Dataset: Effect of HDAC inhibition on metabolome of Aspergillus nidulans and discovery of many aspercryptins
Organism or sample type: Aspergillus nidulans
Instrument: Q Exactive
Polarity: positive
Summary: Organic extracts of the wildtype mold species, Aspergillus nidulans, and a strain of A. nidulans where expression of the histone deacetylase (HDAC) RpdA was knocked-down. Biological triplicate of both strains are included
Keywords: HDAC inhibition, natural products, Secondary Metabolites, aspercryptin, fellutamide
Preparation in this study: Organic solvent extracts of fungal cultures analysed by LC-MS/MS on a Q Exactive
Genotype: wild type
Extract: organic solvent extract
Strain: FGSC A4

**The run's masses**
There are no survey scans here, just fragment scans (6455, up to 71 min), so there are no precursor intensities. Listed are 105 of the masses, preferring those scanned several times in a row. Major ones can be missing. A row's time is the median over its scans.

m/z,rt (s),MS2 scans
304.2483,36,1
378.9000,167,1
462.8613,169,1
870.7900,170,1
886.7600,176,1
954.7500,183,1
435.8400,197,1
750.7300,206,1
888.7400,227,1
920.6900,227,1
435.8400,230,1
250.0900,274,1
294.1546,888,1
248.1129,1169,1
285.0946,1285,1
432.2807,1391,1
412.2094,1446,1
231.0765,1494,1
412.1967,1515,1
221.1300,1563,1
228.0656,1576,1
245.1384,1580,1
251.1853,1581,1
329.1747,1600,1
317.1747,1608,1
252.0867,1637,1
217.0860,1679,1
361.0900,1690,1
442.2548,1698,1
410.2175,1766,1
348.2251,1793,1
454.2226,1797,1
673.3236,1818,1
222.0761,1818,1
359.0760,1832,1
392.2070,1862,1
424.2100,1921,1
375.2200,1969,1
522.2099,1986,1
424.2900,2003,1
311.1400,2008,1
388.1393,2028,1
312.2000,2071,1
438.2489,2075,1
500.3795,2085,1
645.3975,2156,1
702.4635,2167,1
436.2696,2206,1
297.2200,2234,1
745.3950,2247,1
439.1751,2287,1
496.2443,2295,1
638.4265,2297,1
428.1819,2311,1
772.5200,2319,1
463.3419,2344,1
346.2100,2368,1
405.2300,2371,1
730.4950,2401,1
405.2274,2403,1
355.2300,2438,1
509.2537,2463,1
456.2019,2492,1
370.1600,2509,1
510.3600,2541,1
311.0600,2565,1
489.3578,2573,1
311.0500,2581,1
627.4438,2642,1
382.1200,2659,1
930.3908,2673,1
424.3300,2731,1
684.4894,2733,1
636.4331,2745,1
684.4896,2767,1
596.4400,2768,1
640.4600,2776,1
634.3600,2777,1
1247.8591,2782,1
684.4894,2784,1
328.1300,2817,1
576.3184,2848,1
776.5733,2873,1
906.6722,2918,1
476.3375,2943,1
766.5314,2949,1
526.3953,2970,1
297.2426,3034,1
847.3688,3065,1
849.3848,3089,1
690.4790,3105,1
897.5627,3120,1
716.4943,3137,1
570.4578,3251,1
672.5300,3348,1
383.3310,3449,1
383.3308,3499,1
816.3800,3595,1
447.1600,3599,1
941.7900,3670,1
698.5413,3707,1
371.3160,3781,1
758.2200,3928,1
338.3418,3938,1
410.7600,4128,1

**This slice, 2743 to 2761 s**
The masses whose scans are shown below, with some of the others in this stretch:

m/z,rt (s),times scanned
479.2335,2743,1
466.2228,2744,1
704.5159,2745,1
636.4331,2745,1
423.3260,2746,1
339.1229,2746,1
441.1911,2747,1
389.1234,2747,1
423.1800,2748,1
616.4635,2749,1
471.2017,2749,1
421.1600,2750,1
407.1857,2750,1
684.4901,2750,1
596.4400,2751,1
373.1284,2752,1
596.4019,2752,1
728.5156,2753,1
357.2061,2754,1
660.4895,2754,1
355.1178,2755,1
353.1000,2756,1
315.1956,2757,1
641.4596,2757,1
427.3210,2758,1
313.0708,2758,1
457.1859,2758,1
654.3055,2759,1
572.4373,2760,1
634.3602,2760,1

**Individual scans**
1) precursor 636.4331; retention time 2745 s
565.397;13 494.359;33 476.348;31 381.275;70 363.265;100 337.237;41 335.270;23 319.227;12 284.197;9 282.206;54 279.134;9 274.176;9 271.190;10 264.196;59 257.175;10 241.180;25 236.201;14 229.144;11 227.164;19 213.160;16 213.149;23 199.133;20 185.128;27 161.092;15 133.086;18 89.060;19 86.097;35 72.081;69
C33H58N5O7+; most likely C33H57N5O7 as [M+H]+. No structure assigned. Class: Peptidomimetics.
Assigned peaks: m/z 72.081 C4H10N+ | m/z 86.097 C5H12N+ | m/z 161.092 C6H13N2O3+ | m/z 185.128 C9H17N2O2+ | m/z 199.133 C11H19O3+ | m/z 213.149 C12H21O3+ | m/z 213.160 C11H21N2O2+ | m/z 227.164 C13H23O3+ | m/z 229.144 C12H21O4+ | m/z 236.201 C15H26NO+ | m/z 241.180 C14H25O3+ | m/z 257.175 C14H25O4+ | m/z 264.196 C16H26NO2+ | m/z 271.190 C15H27O4+ | m/z 274.176 C12H24N3O4+ | m/z 282.206 C16H28NO3+ | m/z 284.197 C14H26N3O3+ | m/z 319.227 C20H31O3+ | m/z 335.270 C20H35N2O2+ | m/z 363.265 C21H35N2O3+ | m/z 381.275 C21H37N2O4+ | m/z 476.348 C27H46N3O4+ | m/z 494.359 C27H48N3O5+ | m/z 565.397 C30H53N4O6+ (loss of C3H5NO)

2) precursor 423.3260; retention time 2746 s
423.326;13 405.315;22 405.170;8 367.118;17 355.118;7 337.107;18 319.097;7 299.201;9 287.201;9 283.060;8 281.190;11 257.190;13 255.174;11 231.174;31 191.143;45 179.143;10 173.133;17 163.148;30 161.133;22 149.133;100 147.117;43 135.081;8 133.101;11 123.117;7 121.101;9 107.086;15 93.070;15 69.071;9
The ion is C29H43O2+.
Assigned peaks: m/z 69.071 C5H9+ | m/z 93.070 C7H9+ | m/z 107.086 C8H11+ | m/z 121.101 C9H13+ | m/z 123.117 C9H15+ | m/z 133.101 C10H13+ | m/z 135.081 C9H11O+ | m/z 147.117 C11H15+ | m/z 149.133 C11H17+ | m/z 161.133 C12H17+ | m/z 163.148 C12H19+ | m/z 173.133 C13H17+ | m/z 179.143 C12H19O+ | m/z 191.143 C13H19O+ | m/z 231.174 C16H23O+ | m/z 255.174 C18H23O+ | m/z 257.190 C18H25O+ | m/z 281.190 C20H25O+ | m/z 287.201 C19H27O2+ | m/z 299.201 C20H27O2+ | m/z 405.315 C29H41O+ (loss of H2O) | m/z 423.326 C29H43O2+ (precursor)

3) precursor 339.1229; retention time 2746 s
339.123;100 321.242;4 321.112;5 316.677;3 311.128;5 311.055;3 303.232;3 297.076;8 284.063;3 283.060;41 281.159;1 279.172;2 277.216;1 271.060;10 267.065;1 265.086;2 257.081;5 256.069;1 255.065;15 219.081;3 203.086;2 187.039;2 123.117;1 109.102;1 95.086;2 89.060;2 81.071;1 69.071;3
The ion is C20H19O5+.
Assigned peaks: m/z 69.071 C5H9+ | m/z 187.039 C11H7O3+ | m/z 203.086 C16H11+ | m/z 219.081 C16H11O+ | m/z 255.065 C15H11O4+ (loss of C5H8O) | m/z 257.081 C15H13O4+ (loss of C5H6O) | m/z 265.086 C17H13O3+ (loss of C3H6O2) | m/z 271.060 C15H11O5+ (loss of C5H8) | m/z 283.060 C16H11O5+ (loss of C4H8) | m/z 297.076 C17H13O5+ (loss of C3H6) | m/z 311.128 C19H19O4+ (loss of CO) | m/z 321.112 C20H17O4+ (loss of H2O) | m/z 339.123 C20H19O5+ (precursor)

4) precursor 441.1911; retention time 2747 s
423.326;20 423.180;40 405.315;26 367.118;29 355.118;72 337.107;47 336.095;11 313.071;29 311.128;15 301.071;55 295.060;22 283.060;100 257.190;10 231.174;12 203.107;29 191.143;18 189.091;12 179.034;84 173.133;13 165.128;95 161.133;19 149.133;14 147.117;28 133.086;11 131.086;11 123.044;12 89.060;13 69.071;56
The ion is C25H29O7+.
Assigned peaks: m/z 69.071 C5H9+ | m/z 123.044 C7H7O2+ | m/z 131.086 C10H11+ | m/z 147.117 C11H15+ | m/z 149.133 C11H17+ | m/z 161.133 C12H17+ | m/z 165.128 C11H17O+ | m/z 173.133 C13H17+ | m/z 179.034 C9H7O4+ | m/z 189.091 C12H13O2+ | m/z 191.143 C13H19O+ | m/z 203.107 C13H15O2+ | m/z 231.174 C16H23O+ | m/z 257.190 C18H25O+ | m/z 283.060 C16H11O5+ | m/z 295.060 C17H11O5+ | m/z 301.071 C16H13O6+ | m/z 311.128 C19H19O4+ | m/z 313.071 C17H13O6+ | m/z 337.107 C20H17O5+ | m/z 355.118 C20H19O6+ (loss of C5H10O) | m/z 367.118 C21H19O6+ (loss of C4H10O) | m/z 423.180 C25H27O6+ (loss of H2O)

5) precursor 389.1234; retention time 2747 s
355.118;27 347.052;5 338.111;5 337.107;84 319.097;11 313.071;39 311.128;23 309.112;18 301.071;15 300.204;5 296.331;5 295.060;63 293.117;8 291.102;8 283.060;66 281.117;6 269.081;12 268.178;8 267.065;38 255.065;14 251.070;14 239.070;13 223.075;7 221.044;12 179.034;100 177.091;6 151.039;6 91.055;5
C20H21O8+; most likely C20H20O8 as [M+H]+. No structure assigned.
Assigned peaks: m/z 91.055 C7H7+ | m/z 151.039 C8H7O3+ | m/z 177.091 C11H13O2+ | m/z 179.034 C9H7O4+ | m/z 221.044 C11H9O5+ | m/z 223.075 C15H11O2+ | m/z 239.070 C15H11O3+ | m/z 251.070 C16H11O3+ | m/z 255.065 C15H11O4+ | m/z 267.065 C16H11O4+ | m/z 269.081 C16H13O4+ | m/z 281.117 C18H17O3+ | m/z 283.060 C16H11O5+ | m/z 291.102 C19H15O3+ | m/z 293.117 C19H17O3+ (loss of CH4O5) | m/z 295.060 C17H11O5+ | m/z 301.071 C16H13O6+ (loss of C4H8O2) | m/z 309.112 C19H17O4+ (loss of CH4O4) | m/z 311.128 C19H19O4+ (loss of CH2O4) | m/z 313.071 C17H13O6+ (loss of C3H8O2)

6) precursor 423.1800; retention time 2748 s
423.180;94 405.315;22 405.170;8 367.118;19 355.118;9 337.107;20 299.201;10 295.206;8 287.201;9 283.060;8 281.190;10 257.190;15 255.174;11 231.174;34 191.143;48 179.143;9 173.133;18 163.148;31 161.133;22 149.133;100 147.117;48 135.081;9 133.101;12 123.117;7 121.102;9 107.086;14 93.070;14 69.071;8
Ion formula probably C25H27O6+.
Assigned peaks: m/z 69.071 C5H9+ | m/z 93.070 C7H9+ | m/z 107.086 C8H11+ | m/z 121.102 C9H13+ | m/z 123.117 C9H15+ | m/z 133.101 C10H13+ | m/z 135.081 C9H11O+ | m/z 147.117 C11H15+ | m/z 149.133 C11H17+ | m/z 161.133 C12H17+ | m/z 163.148 C12H19+ | m/z 173.133 C13H17+ | m/z 179.143 C12H19O+ | m/z 191.143 C13H19O+ | m/z 255.174 C18H23O+ | m/z 283.060 C16H11O5+ | m/z 337.107 C20H17O5+ (loss of C5H10O) | m/z 355.118 C20H19O6+ (loss of C5H8) | m/z 367.118 C21H19O6+ (loss of C4H8) | m/z 405.170 C25H25O5+ (loss of H2O) | m/z 423.180 C25H27O6+ (precursor)

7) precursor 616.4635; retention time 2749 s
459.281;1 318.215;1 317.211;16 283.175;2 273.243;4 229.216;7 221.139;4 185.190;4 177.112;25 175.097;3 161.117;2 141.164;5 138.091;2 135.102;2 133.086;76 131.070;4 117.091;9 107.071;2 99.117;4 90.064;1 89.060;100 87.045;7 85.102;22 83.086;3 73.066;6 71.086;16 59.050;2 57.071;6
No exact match. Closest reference: Polidocanol, CCCCCCCCCCCCOCCOCCOCCOCCOCCOCCOCCOCCOCCO ([M+NH4]+ 600.4681), shifted by +15.9949 (+O). That gives C30H62O11 ([M+NH4]+). Most simply an extra oxygen (hydroxylated or oxidized form), position undetermined. Treat the relationship as a lead only.
Assigned peaks: m/z 57.071 C4H9+ | m/z 59.050 C3H7O+ | m/z 71.086 C5H11+ | m/z 73.066 C4H9O+ | m/z 83.086 C6H11+ | m/z 85.102 C6H13+ | m/z 87.045 C4H7O2+ | m/z 89.060 C4H9O2+ | m/z 99.117 C7H15+ | m/z 107.071 C4H11O3+ | m/z 117.091 C6H13O2+ | m/z 131.070 C6H11O3+ | m/z 133.086 C6H13O3+ | m/z 135.102 C6H15O3+ | m/z 161.117 C8H17O3+ | m/z 175.097 C8H15O4+ | m/z 177.112 C8H17O4+ | m/z 185.190 C12H25O+ | m/z 221.139 C10H21O5+ | m/z 229.216 C14H29O2+ | m/z 273.243 C16H33O3+ | m/z 283.175 C12H27O7+

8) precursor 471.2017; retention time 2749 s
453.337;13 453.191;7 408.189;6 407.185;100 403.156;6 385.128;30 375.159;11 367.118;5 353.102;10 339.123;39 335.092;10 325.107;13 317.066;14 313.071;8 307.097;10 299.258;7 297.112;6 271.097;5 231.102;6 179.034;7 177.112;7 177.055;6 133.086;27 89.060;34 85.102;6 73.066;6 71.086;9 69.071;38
The ion is C26H31O8+.
Assigned peaks: m/z 69.071 C5H9+ | m/z 71.086 C5H11+ | m/z 73.066 C4H9O+ | m/z 85.102 C6H13+ | m/z 89.060 C4H9O2+ | m/z 133.086 C6H13O3+ | m/z 177.055 C10H9O3+ | m/z 177.112 C8H17O4+ | m/z 179.034 C9H7O4+ | m/z 231.102 C14H15O3+ | m/z 271.097 C16H15O4+ | m/z 297.112 C18H17O4+ | m/z 307.097 C19H15O4+ | m/z 313.071 C17H13O6+ | m/z 317.066 C16H13O7+ | m/z 325.107 C19H17O5+ | m/z 339.123 C20H19O5+ | m/z 353.102 C20H17O6+ | m/z 367.118 C21H19O6+ | m/z 375.159 C24H23O4+ | m/z 385.128 C21H21O7+ (loss of C5H10O) | m/z 403.156 C25H23O5+ | m/z 407.185 C25H27O5+ (loss of CH2O2 + H2O) | m/z 453.191 C26H29O7+ (loss of H2O)

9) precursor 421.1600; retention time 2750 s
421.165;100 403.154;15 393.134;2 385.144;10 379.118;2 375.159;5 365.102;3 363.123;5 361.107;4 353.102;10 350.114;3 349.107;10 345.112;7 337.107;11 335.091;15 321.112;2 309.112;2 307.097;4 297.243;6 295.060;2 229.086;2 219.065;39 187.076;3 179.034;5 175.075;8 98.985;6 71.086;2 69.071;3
Small ions: 71.086 C5H11+, 69.071 C5H9+. No confident formula. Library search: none.

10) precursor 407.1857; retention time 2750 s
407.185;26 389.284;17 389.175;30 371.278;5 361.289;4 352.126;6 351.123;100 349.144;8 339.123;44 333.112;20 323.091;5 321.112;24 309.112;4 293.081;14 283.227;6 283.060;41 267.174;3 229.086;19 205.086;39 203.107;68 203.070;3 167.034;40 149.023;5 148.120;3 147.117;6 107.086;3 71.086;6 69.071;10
The ion is C25H27O5+.
Assigned peaks: m/z 69.071 C5H9+ | m/z 71.086 C5H11+ | m/z 147.117 C11H15+ | m/z 149.023 C8H5O3+ | m/z 167.034 C8H7O4+ | m/z 203.107 C13H15O2+ | m/z 205.086 C12H13O3+ | m/z 229.086 C14H13O3+ | m/z 283.060 C16H11O5+ | m/z 293.081 C18H13O4+ | m/z 321.112 C20H17O4+ (loss of C5H10O) | m/z 323.091 C19H15O5+ (loss of C6H12) | m/z 333.112 C21H17O4+ (loss of C4H10O) | m/z 339.123 C20H19O5+ (loss of C5H8) | m/z 349.144 C22H21O4+ (loss of C3H6O) | m/z 351.123 C21H19O5+ (loss of C4H8) | m/z 389.175 C25H25O4+ (loss of H2O) | m/z 407.185 C25H27O5+ (precursor)

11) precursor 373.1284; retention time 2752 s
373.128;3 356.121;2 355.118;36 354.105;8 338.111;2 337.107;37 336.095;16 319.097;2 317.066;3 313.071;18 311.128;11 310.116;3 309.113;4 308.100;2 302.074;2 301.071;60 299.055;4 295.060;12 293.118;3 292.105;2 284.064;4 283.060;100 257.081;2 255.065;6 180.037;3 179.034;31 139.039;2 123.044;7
The ion is C20H21O7+.
Assigned peaks: m/z 123.044 C7H7O2+ | m/z 179.034 C9H7O4+ | m/z 255.065 C15H11O4+ | m/z 283.060 C16H11O5+ (loss of C4H10O2) | m/z 295.060 C17H11O5+ | m/z 301.071 C16H13O6+ (loss of C4H8O) | m/z 311.128 C19H19O4+ (loss of CH2O3) | m/z 313.071 C17H13O6+ (loss of C3H8O) | m/z 337.107 C20H17O5+ (loss of 2 H2O) | m/z 355.118 C20H19O6+ (loss of H2O) | m/z 373.128 C20H21O7+ (precursor)

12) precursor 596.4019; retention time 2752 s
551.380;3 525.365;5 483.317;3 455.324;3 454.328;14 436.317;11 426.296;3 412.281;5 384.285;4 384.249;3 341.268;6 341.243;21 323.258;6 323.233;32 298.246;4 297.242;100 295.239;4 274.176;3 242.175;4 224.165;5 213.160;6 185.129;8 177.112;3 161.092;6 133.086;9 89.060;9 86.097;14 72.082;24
C30H54N5O7+; most likely C30H53N5O7 as [M+H]+. No structure assigned. Class: Peptidomimetics.
Assigned peaks: m/z 72.082 C4H10N+ | m/z 86.097 C5H12N+ | m/z 161.092 C6H13N2O3+ | m/z 185.129 C9H17N2O2+ | m/z 213.160 C11H21N2O2+ | m/z 224.165 C13H22NO2+ | m/z 242.175 C13H24NO3+ | m/z 295.239 C17H31N2O2+ | m/z 297.242 C18H33O3+ | m/z 323.233 C18H31N2O3+ | m/z 341.243 C18H33N2O4+ | m/z 412.281 C21H38N3O5+ | m/z 436.317 C24H42N3O4+ | m/z 454.328 C24H44N3O5+ | m/z 525.365 C27H49N4O6+ (loss of C3H5NO)

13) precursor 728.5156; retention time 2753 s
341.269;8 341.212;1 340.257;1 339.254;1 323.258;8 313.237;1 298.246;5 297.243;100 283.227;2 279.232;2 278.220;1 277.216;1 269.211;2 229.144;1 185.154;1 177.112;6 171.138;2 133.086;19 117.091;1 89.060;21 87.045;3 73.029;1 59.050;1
C36H74NO13+; most likely C36H70O13 as [M+NH4]+. No structure assigned.
Candidates for C36H70O13 [M+NH4]+, with the chance of each: O=CCCCCCCCCCCCCCCC(=O)OCCOCCOCCOCCOCCOCCOCCOCCOCCOCCO (in silico) (0.08) | O=C(O)CCCCCCCCCCCCCCCCC(=O)OCCOCCOCCOCCOCCOCCOCCOCCOCCO (in silico) (0.03) | none of these (0.89)
Assigned peaks: m/z 89.060 C4H9O2+ | m/z 133.086 C6H13O3+ | m/z 177.112 C8H17O4+ | m/z 297.243 C18H33O3+ | m/z 323.258 C20H35O3+ | m/z 341.269 C20H37O4+

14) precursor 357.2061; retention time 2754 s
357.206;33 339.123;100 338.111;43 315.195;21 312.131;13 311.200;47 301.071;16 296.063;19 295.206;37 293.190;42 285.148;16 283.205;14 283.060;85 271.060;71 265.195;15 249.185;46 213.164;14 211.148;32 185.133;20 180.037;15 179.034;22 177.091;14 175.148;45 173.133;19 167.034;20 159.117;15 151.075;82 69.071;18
Ion formula probably C22H29O4+.
Assigned peaks: m/z 69.071 C5H9+ | m/z 151.075 C9H11O2+ | m/z 159.117 C12H15+ | m/z 167.034 C8H7O4+ | m/z 173.133 C13H17+ | m/z 175.148 C13H19+ | m/z 177.091 C11H13O2+ | m/z 179.034 C9H7O4+ | m/z 185.133 C14H17+ | m/z 211.148 C16H19+ | m/z 213.164 C16H21+ | m/z 249.185 C16H25O2+ | m/z 265.195 C20H25+ (loss of C2H4O4) | m/z 283.205 C20H27O+ (loss of C2H2O3) | m/z 285.148 C18H21O3+ (loss of C4H8O) | m/z 293.190 C21H25O+ (loss of CH2O2 + H2O) | m/z 295.206 C21H27O+ (loss of CH2O3) | m/z 311.200 C21H27O2+ (loss of CH2O2) | m/z 315.195 C20H27O3+ (loss of C2H2O) | m/z 357.206 C22H29O4+ (precursor)

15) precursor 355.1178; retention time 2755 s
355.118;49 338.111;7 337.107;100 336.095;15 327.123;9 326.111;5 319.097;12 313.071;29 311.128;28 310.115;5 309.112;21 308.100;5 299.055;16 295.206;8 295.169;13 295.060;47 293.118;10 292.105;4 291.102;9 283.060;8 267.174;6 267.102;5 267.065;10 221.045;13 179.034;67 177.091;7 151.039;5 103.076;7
The ion is C20H19O6+.
Assigned peaks: m/z 103.076 C5H11O2+ | m/z 151.039 C8H7O3+ | m/z 177.091 C11H13O2+ | m/z 179.034 C9H7O4+ | m/z 221.045 C11H9O5+ | m/z 267.065 C16H11O4+ (loss of C4H8O2) | m/z 267.102 C17H15O3+ (loss of C3H4O3) | m/z 283.060 C16H11O5+ (loss of C4H8O) | m/z 291.102 C19H15O3+ (loss of CH2O2 + H2O) | m/z 293.118 C19H17O3+ (loss of CH2O3) | m/z 295.060 C17H11O5+ (loss of C3H8O) | m/z 299.055 C16H11O6+ (loss of C4H8) | m/z 309.112 C19H17O4+ (loss of CH2O2) | m/z 311.128 C19H19O4+ (loss of CO2) | m/z 313.071 C17H13O6+ (loss of C3H6) | m/z 319.097 C20H15O4+ (loss of 2 H2O) | m/z 327.123 C19H19O5+ (loss of CO) | m/z 337.107 C20H17O5+ (loss of H2O) | m/z 355.118 C20H19O6+ (precursor)

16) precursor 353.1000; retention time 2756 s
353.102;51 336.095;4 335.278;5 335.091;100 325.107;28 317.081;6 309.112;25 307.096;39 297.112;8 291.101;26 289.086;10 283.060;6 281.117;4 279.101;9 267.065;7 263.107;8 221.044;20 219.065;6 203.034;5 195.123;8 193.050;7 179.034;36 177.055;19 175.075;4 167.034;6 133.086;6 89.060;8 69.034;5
Precursor loses H2O to 335.091, CO to 325.107, CO2 to 309.112, CH2O2 to 307.096. Tentative formulas, best first: C18H18NaO6+ 0.52; C12H21N2O8S+ 0.15. The first would be C18H18O6 as [M+Na]+. Assuming C18H18NaO6+: assigned ions: 335.091 C18H16NaO5+, 325.107 C17H18NaO5+, 309.112 C17H18NaO4+, 307.096 C17H16NaO4+, 291.101 C17H16NaO3+, 289.086 C17H14NaO3+, 283.060 C16H11O5+, 267.065 C16H11O4+, 221.044 C11H9O5+, 219.065 C12H11O4+, 203.034 C11H7O4+, 193.050 C10H9O4+, 179.034 C9H7O4+, 177.055 C10H9O3+, 175.075 C11H11O2+, 167.034 C8H7O4+, 133.086 C6H13O3+, 89.060 C4H9O2+, 69.034 C4H5O+. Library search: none.

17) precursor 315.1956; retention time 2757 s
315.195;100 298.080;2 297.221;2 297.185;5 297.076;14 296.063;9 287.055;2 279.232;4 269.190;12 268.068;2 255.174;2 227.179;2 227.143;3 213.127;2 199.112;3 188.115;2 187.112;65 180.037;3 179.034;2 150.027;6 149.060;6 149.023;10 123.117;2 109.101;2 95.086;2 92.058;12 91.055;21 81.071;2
The ion is C20H27O3+.
Assigned peaks: m/z 91.055 C7H7+ | m/z 149.023 C8H5O3+ | m/z 149.060 C9H9O2+ | m/z 187.112 C13H15O+ | m/z 199.112 C14H15O+ | m/z 227.143 C16H19O+ (loss of C4H8O2) | m/z 269.190 C19H25O+ (loss of CH2O2) | m/z 297.185 C20H25O2+ (loss of H2O) | m/z 315.195 C20H27O3+ (precursor)

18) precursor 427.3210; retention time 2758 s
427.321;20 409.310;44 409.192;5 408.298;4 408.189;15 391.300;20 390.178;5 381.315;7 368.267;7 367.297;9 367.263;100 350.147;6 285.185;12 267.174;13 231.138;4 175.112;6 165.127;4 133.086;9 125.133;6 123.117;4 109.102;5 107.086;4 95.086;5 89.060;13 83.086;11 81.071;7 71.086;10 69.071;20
The ion is C28H43O3+.
Assigned peaks: m/z 69.071 C5H9+ | m/z 71.086 C5H11+ | m/z 81.071 C6H9+ | m/z 83.086 C6H11+ | m/z 95.086 C7H11+ | m/z 109.102 C8H13+ | m/z 123.117 C9H15+ | m/z 125.133 C9H17+ | m/z 175.112 C12H15O+ | m/z 267.174 C19H23O+ | m/z 285.185 C19H25O2+ | m/z 367.263 C25H35O2+ (loss of C3H8O) | m/z 381.315 C27H41O+ (loss of CH2O2) | m/z 391.300 C28H39O+ (loss of 2 H2O) | m/z 409.310 C28H41O2+ (loss of H2O) | m/z 427.321 C28H43O3+ (precursor)

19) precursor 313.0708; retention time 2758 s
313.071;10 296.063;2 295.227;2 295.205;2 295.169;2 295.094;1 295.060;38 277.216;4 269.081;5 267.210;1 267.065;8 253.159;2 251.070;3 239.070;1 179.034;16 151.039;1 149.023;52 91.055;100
The ion is C17H13O6+.
Assigned peaks: m/z 91.055 C7H7+ | m/z 149.023 C8H5O3+ | m/z 179.034 C9H7O4+ | m/z 267.065 C16H11O4+ (loss of CH2O2) | m/z 269.081 C16H13O4+ (loss of CO2) | m/z 295.060 C17H11O5+ (loss of H2O) | m/z 313.071 C17H13O6+ (precursor)

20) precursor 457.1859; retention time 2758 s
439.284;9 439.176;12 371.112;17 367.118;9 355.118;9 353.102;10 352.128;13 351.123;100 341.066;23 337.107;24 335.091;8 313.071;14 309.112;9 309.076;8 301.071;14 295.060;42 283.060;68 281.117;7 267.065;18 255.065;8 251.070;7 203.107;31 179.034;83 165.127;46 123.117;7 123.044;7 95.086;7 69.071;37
The ion is C25H29O8+.
Assigned peaks: m/z 69.071 C5H9+ | m/z 95.086 C7H11+ | m/z 123.044 C7H7O2+ | m/z 123.117 C9H15+ | m/z 165.127 C11H17O+ | m/z 179.034 C9H7O4+ | m/z 203.107 C13H15O2+ | m/z 251.070 C16H11O3+ | m/z 255.065 C15H11O4+ | m/z 267.065 C16H11O4+ | m/z 281.117 C18H17O3+ | m/z 283.060 C16H11O5+ | m/z 295.060 C17H11O5+ | m/z 301.071 C16H13O6+ | m/z 309.076 C18H13O5+ | m/z 309.112 C19H17O4+ | m/z 313.071 C17H13O6+ | m/z 337.107 C20H17O5+ | m/z 341.066 C18H13O7+ | m/z 351.123 C21H19O5+ | m/z 353.102 C20H17O6+ | m/z 355.118 C20H19O6+ | m/z 367.118 C21H19O6+ (loss of C4H10O2) | m/z 371.112 C20H19O7+ (loss of C5H10O) | m/z 439.176 C25H27O7+ (loss of H2O)

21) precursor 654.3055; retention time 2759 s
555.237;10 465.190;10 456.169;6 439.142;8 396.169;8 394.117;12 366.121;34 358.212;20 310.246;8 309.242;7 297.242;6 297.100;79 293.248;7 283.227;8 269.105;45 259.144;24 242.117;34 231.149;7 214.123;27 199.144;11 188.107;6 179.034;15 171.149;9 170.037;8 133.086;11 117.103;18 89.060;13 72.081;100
Ion formula probably C34H45ClN5O6+.
Assigned peaks: m/z 72.081 C4H10N+ | m/z 117.103 C5H13N2O+ | m/z 170.037 C8H9ClNO+ | m/z 171.149 C9H19N2O+ | m/z 188.107 C12H14NO+ | m/z 199.144 C10H19N2O2+ | m/z 214.123 C14H16NO+ | m/z 231.149 C14H19N2O+ | m/z 259.144 C15H19N2O2+ | m/z 297.242 C18H33O3+ | m/z 310.246 C12H32N5O4+ | m/z 456.169 C24H27ClN3O4+ | m/z 465.190 C22H30ClN4O5+ | m/z 555.237 C29H36ClN4O5+ (loss of C5H9NO)

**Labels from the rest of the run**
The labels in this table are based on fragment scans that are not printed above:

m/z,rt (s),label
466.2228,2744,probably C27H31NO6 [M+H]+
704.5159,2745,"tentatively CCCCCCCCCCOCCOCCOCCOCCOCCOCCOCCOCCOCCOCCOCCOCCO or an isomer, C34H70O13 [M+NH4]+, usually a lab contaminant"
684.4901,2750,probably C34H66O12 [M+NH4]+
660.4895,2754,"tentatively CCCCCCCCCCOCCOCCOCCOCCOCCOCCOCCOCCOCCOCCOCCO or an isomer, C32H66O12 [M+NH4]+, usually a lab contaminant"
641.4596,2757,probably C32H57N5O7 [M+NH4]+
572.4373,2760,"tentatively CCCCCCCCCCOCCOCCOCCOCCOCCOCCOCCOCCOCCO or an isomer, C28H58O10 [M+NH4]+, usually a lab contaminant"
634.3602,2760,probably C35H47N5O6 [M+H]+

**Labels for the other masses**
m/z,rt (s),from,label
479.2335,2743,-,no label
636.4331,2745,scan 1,probably C33H57N5O7 [M+H]+
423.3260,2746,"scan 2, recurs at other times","C29H43O2+ (perhaps background, or a peak's tail)"
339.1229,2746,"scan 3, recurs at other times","C20H19O5+ (perhaps background, or a peak's tail)"
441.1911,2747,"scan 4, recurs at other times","C25H29O7+ (perhaps background, or a peak's tail)"
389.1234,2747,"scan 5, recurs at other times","probably C20H20O8 [M+H]+ (perhaps background, or a peak's tail)"
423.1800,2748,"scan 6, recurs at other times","tentatively C25H27O6+ (perhaps background, or a peak's tail)"
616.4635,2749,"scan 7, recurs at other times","probably C30H62O11 [M+NH4]+ (perhaps background, or a peak's tail)"
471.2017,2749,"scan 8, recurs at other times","C26H31O8+ (perhaps background, or a peak's tail)"
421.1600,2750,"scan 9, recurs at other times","no label (perhaps background, or a peak's tail)"
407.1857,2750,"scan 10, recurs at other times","C25H27O5+ (perhaps background, or a peak's tail)"
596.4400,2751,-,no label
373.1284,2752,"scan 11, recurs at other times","C20H21O7+ (perhaps background, or a peak's tail)"
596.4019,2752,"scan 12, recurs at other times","probably C30H53N5O7 [M+H]+ (perhaps background, or a peak's tail)"
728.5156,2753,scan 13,probably C36H70O13 [M+NH4]+
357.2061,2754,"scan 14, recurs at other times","tentatively C22H29O4+ (perhaps background, or a peak's tail)"
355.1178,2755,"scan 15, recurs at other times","C20H19O6+ (perhaps background, or a peak's tail)"
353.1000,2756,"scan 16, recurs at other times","no label (perhaps background, or a peak's tail)"
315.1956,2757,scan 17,C20H27O3+
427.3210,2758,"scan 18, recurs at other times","C28H43O3+ (perhaps background, or a peak's tail)"
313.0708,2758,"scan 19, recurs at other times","C17H13O6+ (perhaps background, or a peak's tail)"
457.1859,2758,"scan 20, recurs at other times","C25H29O8+ (perhaps background, or a peak's tail)"
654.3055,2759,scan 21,tentatively C34H45ClN5O6+